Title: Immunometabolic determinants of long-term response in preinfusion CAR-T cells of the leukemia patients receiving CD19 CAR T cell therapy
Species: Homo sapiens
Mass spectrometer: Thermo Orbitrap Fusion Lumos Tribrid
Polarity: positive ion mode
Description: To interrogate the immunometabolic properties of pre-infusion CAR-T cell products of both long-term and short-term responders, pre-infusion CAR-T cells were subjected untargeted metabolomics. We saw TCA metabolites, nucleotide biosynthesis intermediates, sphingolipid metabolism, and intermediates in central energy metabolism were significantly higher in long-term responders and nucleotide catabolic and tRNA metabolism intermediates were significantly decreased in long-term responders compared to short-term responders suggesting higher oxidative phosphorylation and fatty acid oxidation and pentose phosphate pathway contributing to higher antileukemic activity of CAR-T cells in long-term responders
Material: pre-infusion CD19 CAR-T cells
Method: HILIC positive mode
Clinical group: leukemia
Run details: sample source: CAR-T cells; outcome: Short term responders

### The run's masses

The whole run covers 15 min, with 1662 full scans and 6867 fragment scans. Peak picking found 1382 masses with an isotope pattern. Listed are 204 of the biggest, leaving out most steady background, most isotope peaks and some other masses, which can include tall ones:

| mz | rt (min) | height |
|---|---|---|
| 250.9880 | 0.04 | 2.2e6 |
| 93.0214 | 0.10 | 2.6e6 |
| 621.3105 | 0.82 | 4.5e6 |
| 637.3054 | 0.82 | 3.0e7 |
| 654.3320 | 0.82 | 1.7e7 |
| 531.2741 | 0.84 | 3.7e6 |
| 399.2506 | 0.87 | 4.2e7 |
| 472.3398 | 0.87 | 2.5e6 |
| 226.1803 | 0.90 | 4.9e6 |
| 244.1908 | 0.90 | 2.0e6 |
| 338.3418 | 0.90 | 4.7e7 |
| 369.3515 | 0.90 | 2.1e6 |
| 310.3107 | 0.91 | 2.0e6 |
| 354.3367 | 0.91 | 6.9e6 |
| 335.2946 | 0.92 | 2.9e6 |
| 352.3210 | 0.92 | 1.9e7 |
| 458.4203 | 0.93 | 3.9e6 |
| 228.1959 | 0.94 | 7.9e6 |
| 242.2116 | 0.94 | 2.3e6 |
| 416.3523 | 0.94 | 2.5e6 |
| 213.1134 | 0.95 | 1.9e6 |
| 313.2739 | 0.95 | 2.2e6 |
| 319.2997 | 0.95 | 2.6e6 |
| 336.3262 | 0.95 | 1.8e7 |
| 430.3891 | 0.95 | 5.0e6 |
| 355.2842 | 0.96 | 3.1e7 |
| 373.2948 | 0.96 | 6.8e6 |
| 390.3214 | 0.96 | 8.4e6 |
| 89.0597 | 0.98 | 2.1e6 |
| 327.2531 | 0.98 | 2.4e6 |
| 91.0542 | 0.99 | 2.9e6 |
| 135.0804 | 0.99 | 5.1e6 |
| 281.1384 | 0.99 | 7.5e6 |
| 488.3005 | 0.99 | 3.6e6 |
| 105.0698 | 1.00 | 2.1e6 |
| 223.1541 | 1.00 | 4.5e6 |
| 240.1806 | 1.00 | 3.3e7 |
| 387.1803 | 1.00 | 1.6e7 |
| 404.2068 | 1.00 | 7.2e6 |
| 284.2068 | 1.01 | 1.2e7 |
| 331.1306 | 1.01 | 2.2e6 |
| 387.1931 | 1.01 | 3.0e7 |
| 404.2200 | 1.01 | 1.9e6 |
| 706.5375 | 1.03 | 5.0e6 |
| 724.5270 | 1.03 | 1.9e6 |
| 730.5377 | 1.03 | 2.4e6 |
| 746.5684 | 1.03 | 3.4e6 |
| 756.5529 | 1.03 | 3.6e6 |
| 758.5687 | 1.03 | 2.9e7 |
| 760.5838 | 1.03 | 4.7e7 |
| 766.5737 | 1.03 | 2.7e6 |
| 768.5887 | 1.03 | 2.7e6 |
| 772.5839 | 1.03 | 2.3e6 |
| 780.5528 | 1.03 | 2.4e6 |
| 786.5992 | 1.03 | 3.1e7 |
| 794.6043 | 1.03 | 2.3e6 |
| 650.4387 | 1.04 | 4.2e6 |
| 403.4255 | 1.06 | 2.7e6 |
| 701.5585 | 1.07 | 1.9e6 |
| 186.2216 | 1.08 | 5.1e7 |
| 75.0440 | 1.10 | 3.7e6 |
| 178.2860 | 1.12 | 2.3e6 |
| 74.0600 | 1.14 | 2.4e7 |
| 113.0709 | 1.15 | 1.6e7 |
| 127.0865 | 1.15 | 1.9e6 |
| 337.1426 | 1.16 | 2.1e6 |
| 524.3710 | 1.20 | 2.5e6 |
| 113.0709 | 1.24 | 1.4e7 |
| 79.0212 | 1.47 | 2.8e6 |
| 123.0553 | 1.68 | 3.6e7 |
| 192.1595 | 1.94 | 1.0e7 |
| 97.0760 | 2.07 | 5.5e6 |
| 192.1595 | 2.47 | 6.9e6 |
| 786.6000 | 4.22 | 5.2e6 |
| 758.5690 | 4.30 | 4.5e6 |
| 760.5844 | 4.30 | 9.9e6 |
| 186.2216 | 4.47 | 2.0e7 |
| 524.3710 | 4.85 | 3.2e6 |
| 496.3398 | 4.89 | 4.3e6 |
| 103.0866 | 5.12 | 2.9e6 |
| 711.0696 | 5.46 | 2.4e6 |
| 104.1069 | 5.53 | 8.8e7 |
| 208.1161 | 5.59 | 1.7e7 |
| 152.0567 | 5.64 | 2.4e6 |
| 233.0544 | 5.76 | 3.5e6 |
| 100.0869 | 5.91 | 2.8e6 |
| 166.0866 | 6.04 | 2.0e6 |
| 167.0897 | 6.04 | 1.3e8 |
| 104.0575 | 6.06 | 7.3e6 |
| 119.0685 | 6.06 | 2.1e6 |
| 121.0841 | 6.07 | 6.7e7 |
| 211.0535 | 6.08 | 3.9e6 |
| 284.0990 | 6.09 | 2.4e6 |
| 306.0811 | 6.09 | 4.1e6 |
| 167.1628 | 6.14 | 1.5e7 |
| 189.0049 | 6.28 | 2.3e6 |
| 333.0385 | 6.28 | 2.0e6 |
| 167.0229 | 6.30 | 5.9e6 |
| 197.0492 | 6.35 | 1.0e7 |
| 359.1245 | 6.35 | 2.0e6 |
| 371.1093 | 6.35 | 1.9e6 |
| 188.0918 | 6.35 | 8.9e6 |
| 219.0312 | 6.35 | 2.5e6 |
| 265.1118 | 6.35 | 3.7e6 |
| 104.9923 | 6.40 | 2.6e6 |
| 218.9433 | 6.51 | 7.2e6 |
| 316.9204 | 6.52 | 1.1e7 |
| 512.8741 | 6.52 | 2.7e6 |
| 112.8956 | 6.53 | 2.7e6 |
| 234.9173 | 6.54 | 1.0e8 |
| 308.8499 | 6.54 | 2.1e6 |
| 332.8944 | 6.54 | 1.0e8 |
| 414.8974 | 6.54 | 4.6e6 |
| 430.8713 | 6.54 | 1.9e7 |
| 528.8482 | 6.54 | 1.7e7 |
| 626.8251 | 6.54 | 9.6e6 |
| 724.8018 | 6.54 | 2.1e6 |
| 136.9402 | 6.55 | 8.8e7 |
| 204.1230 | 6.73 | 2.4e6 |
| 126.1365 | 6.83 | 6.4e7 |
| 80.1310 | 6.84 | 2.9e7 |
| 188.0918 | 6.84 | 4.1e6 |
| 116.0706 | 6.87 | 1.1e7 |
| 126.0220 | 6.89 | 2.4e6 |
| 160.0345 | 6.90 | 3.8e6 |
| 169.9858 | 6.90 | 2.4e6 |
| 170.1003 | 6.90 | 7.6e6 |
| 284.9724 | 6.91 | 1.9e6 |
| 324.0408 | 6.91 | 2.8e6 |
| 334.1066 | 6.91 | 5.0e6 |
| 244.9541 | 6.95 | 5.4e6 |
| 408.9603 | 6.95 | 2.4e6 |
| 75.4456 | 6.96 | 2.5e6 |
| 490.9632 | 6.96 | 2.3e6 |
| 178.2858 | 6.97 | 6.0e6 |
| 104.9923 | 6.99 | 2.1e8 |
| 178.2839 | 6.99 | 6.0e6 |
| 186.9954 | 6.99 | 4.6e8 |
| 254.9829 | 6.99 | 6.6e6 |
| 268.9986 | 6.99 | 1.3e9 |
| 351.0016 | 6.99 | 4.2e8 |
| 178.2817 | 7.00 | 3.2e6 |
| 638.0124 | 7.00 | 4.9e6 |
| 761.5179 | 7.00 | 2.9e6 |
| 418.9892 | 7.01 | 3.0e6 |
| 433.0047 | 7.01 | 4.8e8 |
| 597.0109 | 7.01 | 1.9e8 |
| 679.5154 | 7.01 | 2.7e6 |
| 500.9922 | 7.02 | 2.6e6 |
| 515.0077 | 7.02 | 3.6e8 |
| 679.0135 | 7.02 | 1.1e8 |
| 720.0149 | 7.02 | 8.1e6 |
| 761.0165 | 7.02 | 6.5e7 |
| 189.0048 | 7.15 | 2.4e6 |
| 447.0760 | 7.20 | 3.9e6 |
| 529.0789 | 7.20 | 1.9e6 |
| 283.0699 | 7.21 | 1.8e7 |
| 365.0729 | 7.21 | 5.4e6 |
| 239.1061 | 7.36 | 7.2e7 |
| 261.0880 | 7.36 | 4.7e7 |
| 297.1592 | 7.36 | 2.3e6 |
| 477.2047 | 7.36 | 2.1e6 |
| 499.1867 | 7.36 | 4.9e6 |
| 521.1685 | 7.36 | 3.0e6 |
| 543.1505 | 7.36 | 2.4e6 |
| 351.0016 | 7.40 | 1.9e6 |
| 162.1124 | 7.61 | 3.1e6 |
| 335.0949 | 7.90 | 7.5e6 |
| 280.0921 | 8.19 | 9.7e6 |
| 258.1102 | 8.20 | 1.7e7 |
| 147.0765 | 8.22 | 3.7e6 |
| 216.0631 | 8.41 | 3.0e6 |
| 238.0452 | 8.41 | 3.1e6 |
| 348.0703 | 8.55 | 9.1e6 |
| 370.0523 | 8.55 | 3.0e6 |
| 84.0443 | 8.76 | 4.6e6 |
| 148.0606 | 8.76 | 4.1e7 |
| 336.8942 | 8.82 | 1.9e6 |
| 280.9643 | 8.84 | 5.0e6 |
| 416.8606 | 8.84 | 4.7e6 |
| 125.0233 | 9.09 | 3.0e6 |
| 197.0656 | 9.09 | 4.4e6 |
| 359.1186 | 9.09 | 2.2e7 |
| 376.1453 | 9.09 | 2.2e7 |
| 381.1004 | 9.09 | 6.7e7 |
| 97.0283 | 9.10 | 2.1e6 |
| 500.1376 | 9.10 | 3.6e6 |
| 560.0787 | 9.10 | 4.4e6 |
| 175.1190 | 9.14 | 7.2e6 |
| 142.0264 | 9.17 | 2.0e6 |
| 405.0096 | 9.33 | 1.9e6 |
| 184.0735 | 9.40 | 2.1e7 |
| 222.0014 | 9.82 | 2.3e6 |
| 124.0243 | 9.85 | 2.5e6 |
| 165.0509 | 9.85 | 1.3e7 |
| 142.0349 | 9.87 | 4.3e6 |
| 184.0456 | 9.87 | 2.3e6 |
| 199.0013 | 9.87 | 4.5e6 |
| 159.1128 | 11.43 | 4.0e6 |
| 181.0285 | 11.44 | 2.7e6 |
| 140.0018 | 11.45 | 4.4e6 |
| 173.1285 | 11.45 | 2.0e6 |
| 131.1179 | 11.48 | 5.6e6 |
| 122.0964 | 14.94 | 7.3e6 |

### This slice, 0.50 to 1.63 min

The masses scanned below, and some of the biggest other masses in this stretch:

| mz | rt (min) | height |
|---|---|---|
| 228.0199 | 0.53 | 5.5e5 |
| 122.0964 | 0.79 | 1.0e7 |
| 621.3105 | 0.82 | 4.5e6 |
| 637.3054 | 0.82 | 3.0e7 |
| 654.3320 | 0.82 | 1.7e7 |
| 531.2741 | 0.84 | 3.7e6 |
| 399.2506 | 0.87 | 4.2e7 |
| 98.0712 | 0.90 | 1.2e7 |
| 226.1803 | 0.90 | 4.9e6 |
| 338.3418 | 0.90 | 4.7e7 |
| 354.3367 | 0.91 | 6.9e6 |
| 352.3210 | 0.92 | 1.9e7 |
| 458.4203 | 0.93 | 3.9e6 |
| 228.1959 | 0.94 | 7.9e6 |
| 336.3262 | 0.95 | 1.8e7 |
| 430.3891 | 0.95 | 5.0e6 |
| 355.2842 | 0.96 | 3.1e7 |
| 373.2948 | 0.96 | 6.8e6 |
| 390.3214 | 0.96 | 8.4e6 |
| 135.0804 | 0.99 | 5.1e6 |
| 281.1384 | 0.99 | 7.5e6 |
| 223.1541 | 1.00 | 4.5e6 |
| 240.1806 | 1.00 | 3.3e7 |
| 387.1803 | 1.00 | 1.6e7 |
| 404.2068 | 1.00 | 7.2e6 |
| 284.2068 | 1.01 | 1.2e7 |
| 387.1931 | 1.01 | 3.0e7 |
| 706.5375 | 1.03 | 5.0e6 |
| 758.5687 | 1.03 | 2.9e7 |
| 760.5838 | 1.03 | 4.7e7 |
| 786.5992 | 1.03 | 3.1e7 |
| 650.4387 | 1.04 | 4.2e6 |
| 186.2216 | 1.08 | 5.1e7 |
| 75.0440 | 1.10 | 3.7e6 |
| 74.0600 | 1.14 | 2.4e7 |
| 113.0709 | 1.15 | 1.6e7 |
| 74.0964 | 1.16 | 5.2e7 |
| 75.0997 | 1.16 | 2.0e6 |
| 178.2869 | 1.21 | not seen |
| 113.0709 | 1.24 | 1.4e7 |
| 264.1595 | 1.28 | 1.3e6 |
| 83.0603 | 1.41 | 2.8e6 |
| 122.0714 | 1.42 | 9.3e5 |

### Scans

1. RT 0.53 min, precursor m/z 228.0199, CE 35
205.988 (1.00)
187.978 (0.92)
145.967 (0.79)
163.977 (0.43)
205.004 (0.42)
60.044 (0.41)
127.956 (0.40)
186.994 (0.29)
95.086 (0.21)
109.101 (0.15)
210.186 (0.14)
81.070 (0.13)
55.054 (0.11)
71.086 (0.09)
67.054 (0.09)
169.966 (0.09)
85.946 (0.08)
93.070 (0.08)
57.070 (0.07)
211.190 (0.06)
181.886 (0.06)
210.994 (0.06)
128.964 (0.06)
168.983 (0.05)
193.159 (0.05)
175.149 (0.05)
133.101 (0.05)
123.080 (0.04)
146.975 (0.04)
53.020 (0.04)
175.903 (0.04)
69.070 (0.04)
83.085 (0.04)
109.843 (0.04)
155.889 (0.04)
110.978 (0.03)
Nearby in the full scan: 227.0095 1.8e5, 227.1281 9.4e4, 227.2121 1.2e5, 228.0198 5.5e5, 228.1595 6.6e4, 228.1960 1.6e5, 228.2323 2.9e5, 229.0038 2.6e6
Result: Not annotated. The spectrum may be mixed.

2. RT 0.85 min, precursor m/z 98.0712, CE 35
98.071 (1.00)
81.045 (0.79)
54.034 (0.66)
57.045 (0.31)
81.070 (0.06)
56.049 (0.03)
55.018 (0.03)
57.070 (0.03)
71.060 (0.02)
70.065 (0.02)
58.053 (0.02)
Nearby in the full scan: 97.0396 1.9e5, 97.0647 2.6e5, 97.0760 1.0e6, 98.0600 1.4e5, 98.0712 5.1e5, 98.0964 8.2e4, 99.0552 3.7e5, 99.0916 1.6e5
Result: Ion formula C4H8N3+; adduct and structure open. (p = 1.00).
Peaks:
54.034: C3H4N+
56.049: C3H6N+
57.045: C2H5N2+
81.045: C4H5N2+
98.071: precursor

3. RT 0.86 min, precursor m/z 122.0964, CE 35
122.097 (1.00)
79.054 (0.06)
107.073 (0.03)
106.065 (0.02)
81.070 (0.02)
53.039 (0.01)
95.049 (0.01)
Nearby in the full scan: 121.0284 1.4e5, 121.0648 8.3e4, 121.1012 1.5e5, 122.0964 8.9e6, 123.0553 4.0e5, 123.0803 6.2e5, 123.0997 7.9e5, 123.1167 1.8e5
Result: C8H12N+; most likely C8H11N as [M+H]+. No structure assigned. (p = 0.99). Class: Pyridines and derivatives.
Chance of each structure for C8H11N [M+H]+:
2,4,6-Trimethylpyridine, Cc1cc(C)nc(C)c1 0.32
2,3,6-trimethylpyridine, Cc1ccc(C)c(C)n1 0.06
other 0.62
Peaks:
53.039: C4H5+
79.054: C6H7+
81.070: C6H9+
106.065: C7H8N+
107.073: C7H9N+•
122.097: precursor

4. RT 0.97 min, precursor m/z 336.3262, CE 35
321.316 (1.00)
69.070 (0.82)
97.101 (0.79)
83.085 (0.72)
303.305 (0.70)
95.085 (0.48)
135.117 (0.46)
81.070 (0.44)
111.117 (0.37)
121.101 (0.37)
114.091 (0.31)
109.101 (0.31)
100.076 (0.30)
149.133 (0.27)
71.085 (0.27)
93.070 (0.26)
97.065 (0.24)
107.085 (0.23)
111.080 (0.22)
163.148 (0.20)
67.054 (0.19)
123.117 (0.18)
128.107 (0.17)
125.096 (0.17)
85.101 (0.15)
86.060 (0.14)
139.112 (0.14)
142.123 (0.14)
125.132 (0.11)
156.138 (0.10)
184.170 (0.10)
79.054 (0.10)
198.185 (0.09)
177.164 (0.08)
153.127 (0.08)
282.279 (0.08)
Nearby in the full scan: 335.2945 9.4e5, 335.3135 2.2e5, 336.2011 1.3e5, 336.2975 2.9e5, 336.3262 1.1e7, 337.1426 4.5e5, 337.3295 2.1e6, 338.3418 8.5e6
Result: Ion formula C22H42NO+; adduct and structure open. (p = 0.92).
Peaks:
67.054: C5H7+
69.070: C5H9+
71.085: C5H11+
79.054: C6H7+
81.070: C6H9+
83.085: C6H11+
85.101: C6H13+
86.060: C4H8NO+
93.070: C7H9+
95.085: C7H11+
97.065: C6H9O+
97.101: C7H13+
100.076: C5H10NO+
107.085: C8H11+
109.101: C8H13+
111.080: C7H11O+
111.117: C8H15+
114.091: C6H12NO+
121.101: C9H13+
123.117: C9H15+
125.096: C8H13O+
125.132: C9H17+
128.107: C7H14NO+
135.117: C10H15+
139.112: C9H15O+
142.123: C8H16NO+
149.133: C11H17+
153.127: C10H17O+
156.138: C9H18NO+
163.148: C12H19+
177.164: C13H21+
184.170: C11H22NO+
198.185: C12H24NO+
282.279: C18H36NO+

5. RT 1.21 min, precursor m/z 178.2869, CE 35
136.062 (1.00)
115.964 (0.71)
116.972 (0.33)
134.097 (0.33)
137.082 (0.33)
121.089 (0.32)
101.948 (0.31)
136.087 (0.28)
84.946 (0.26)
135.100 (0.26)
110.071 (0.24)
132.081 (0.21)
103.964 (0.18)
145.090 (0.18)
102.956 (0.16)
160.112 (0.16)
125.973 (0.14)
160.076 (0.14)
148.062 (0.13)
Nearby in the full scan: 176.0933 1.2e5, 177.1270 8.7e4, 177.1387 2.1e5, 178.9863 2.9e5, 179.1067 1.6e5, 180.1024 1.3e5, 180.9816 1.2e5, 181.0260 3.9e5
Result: No confident match or formula.

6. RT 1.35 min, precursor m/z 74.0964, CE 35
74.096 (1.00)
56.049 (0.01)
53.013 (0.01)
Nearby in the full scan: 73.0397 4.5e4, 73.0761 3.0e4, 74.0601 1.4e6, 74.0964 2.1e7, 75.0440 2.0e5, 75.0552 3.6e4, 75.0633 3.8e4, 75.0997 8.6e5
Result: Tentative composition C4H12N+. This scan alone may not settle the call.

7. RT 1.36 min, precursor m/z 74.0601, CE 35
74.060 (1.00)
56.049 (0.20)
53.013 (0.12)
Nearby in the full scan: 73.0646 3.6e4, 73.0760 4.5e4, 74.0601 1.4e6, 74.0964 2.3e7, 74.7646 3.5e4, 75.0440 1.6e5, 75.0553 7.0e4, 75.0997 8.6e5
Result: C3H8NO+; most likely C3H7NO as [M+H]+. No structure assigned. (p = 0.98) The spectrum may be mixed.
Chance of each structure for C3H7NO [M+H]+:
N-Methylacetamide, CNC(C)=O 0.27
Dimethylformamide, CN(C)C=O 0.11
Propanamide, CCC(N)=O 0.05
Oxazolidine, C1COCN1 0.04
Acetone oxime, CC(C)=NO 0.03
other 0.50
Peaks:
56.049: C3H6N+
74.060: precursor

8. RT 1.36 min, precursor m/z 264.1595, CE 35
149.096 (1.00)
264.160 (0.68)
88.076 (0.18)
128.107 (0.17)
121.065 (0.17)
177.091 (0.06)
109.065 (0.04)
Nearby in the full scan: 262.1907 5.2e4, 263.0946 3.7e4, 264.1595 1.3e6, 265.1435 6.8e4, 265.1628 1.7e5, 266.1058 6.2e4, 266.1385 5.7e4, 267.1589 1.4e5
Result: Ion formula C15H22NO3+; adduct and structure open. (p = 1.00). Class: Organooxygen compounds.
Peaks:
88.076: C4H10NO+
121.065: C8H9O+
128.107: C7H14NO+
149.096: C10H13O+
177.091: C11H13O2+
264.160: precursor

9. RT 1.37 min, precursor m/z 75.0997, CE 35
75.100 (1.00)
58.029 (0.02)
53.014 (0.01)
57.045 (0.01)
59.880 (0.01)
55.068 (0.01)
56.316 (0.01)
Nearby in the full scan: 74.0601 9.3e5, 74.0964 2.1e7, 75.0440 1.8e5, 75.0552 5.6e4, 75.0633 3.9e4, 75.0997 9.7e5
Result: Tentative composition C4H12N+. The selected precursor is its M+1 isotope peak.

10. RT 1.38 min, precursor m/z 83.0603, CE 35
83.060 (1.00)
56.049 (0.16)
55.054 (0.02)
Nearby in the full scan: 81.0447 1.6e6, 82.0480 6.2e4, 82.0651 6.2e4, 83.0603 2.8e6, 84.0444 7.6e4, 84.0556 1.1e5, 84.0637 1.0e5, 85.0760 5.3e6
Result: Ion formula C4H7N2+; adduct and structure open. (p = 1.00). Class: Azoles. May be an in-source fragment.
Peaks:
56.049: C3H6N+
83.060: precursor

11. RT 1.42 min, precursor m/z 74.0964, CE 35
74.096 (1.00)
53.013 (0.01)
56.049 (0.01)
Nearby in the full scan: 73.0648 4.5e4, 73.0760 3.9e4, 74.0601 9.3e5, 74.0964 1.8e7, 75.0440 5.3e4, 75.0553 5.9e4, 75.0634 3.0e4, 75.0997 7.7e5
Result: Ion formula C4H12N+; adduct and structure open. May be an in-source fragment.

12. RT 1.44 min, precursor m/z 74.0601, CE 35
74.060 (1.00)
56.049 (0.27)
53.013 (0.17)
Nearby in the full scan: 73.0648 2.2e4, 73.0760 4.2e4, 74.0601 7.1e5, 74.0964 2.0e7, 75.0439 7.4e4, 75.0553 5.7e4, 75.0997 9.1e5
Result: C3H8NO+; most likely C3H7NO as [M+H]+. No structure assigned. (p = 0.98) The spectrum may be mixed.
Chance of each structure for C3H7NO [M+H]+:
N-Methylacetamide, CNC(C)=O 0.27
Dimethylformamide, CN(C)C=O 0.11
Propanamide, CCC(N)=O 0.05
Oxazolidine, C1COCN1 0.04
Acetone oxime, CC(C)=NO 0.03
other 0.50
Peaks:
56.049: C3H6N+
74.060: precursor

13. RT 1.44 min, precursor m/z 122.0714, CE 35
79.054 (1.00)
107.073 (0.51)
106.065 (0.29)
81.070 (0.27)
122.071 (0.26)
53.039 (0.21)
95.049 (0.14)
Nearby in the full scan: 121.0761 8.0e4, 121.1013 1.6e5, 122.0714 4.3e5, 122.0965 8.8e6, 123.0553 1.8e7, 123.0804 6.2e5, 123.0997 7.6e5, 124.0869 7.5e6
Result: C6H8N3+; most likely C6H7N3 as [M+H]+. No structure assigned. The spectrum may be mixed.

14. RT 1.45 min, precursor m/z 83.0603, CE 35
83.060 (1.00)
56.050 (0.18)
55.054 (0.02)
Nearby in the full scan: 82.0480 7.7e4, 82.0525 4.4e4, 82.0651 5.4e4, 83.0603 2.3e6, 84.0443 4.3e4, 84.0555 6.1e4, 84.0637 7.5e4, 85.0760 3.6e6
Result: C4H7N2+; most likely C4H6N2 as [M+H]+. No structure assigned. (p = 0.90). Class: Azoles. This scan alone may not settle the call.
Chance of each structure for C4H6N2 [M+H]+:
Fomepizole, Cc1cn[nH]c1 0.47
4-methylimidazole, Cc1cnc[nH]1 0.05
N-methylpyrazole, Cn1cccn1 0.03
other 0.45
Peaks:
56.050: C3H6N+
83.060: precursor

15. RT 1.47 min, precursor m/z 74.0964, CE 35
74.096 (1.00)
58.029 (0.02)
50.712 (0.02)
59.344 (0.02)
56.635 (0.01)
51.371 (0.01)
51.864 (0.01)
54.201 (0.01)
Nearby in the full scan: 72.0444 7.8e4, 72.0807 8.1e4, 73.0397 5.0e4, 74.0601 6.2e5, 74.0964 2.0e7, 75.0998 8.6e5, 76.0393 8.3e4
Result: Ion formula C4H12N+; adduct and structure open. This scan alone may not settle the call.

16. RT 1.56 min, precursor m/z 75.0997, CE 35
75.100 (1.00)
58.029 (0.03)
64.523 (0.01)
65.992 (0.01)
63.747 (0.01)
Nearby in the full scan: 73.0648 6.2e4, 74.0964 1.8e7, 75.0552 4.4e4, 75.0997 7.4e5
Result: Tentative composition C4H12N+. The selected precursor is its M+1 isotope peak.

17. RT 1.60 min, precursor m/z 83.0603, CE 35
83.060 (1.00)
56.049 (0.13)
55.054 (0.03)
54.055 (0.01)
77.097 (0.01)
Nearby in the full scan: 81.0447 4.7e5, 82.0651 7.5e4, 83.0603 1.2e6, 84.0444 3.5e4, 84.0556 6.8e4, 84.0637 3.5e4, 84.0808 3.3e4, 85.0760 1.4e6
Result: C4H7N2+; most likely C4H6N2 as [M+H]+. No structure assigned. (p = 0.80).
Chance of each structure for C4H6N2 [M+H]+:
Fomepizole, Cc1cn[nH]c1 0.17
1-Methylimidazole, Cn1ccnc1 0.09
2-Methylimidazole, Cc1ncc[nH]1 0.07
other 0.67
Peaks:
56.049: C3H6N+
83.060: precursor

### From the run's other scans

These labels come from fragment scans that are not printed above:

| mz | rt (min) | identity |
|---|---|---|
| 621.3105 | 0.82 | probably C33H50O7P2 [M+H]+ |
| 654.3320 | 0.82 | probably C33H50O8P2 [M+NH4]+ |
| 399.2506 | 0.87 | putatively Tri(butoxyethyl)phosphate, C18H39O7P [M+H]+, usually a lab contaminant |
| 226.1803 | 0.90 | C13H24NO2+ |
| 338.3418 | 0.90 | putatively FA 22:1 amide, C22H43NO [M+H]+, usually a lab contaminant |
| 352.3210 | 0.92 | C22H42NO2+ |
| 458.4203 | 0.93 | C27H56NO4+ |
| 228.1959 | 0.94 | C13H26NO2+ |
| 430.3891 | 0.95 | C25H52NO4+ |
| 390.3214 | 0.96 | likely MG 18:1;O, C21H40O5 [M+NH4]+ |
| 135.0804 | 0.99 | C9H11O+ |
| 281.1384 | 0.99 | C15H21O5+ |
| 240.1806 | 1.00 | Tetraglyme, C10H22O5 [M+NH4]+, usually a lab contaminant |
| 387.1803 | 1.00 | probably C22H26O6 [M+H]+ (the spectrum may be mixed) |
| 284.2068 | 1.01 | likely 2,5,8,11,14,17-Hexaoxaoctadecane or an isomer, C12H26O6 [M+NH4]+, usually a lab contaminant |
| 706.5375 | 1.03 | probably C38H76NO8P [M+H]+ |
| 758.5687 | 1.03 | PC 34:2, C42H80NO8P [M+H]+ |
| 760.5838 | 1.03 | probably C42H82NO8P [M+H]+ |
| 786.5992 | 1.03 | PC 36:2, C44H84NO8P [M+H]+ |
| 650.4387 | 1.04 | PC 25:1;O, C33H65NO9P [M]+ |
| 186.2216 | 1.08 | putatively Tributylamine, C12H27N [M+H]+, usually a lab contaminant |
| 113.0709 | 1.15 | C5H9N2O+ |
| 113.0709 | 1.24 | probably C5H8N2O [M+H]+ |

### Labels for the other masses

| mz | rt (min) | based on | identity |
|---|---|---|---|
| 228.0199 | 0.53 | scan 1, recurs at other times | unlabelled (perhaps background, or a peak's tail) |
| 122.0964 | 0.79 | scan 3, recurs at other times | probably C8H11N [M+H]+ (perhaps background, or a peak's tail) |
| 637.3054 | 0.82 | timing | probably [M+H]+ of the molecule that gives 654.3320 (C33H50O8P2) |
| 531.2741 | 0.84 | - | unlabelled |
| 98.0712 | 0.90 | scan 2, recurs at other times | C4H8N3+ (perhaps background, or a peak's tail) |
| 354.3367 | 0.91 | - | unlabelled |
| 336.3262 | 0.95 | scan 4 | C22H42NO+ |
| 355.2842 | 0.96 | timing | probably [M+H-H2O]+ of the molecule that gives 390.3214 (likely MG 18:1;O) |
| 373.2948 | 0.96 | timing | probably [M+H]+ of the molecule that gives 390.3214 (likely MG 18:1;O) |
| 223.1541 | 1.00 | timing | probably [M+H]+ of the molecule that gives 240.1806 (Tetraglyme), usually a lab contaminant |
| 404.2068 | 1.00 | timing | probably [M+NH4]+ of the molecule that gives 387.1803 (C22H26O6) |
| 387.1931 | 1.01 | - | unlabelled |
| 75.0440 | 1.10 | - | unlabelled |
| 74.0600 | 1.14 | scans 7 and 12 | probably C3H7NO [M+H]+ (the spectrum may be mixed) |
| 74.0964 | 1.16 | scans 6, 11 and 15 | tentatively C4H12N+ |
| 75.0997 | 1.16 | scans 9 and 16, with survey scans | probably an isotope peak of 74.0964 |
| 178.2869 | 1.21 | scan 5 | unlabelled |
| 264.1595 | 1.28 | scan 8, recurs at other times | C15H22NO3+ (perhaps background, or a peak's tail) |
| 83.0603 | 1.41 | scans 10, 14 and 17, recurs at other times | probably C4H6N2 [M+H]+ (perhaps background, or a peak's tail) |
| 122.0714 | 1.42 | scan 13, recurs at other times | probably C6H7N3 [M+H]+ (the spectrum may be mixed) (perhaps background, or a peak's tail) |

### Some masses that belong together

- At 0.82 min, 2 masses probably come from one molecule, C33H50O8P2: 654.3320 [M+NH4]+ and 637.3054 [M+H]+.
- At 0.96 min, 3 masses probably come from one molecule, likely MG 18:1;O (C21H40O5): 390.3214 [M+NH4]+, 373.2948 [M+H]+ and 355.2842 [M+H-H2O]+.
- At 1.00 min, 2 masses probably come from one molecule, Tetraglyme (C10H22O5), usually a lab contaminant: 240.1806 [M+NH4]+ and 223.1541 [M+H]+.
- At 1.00 min, 2 masses probably come from one molecule, C22H26O6: 387.1803 [M+H]+ and 404.2068 [M+NH4]+.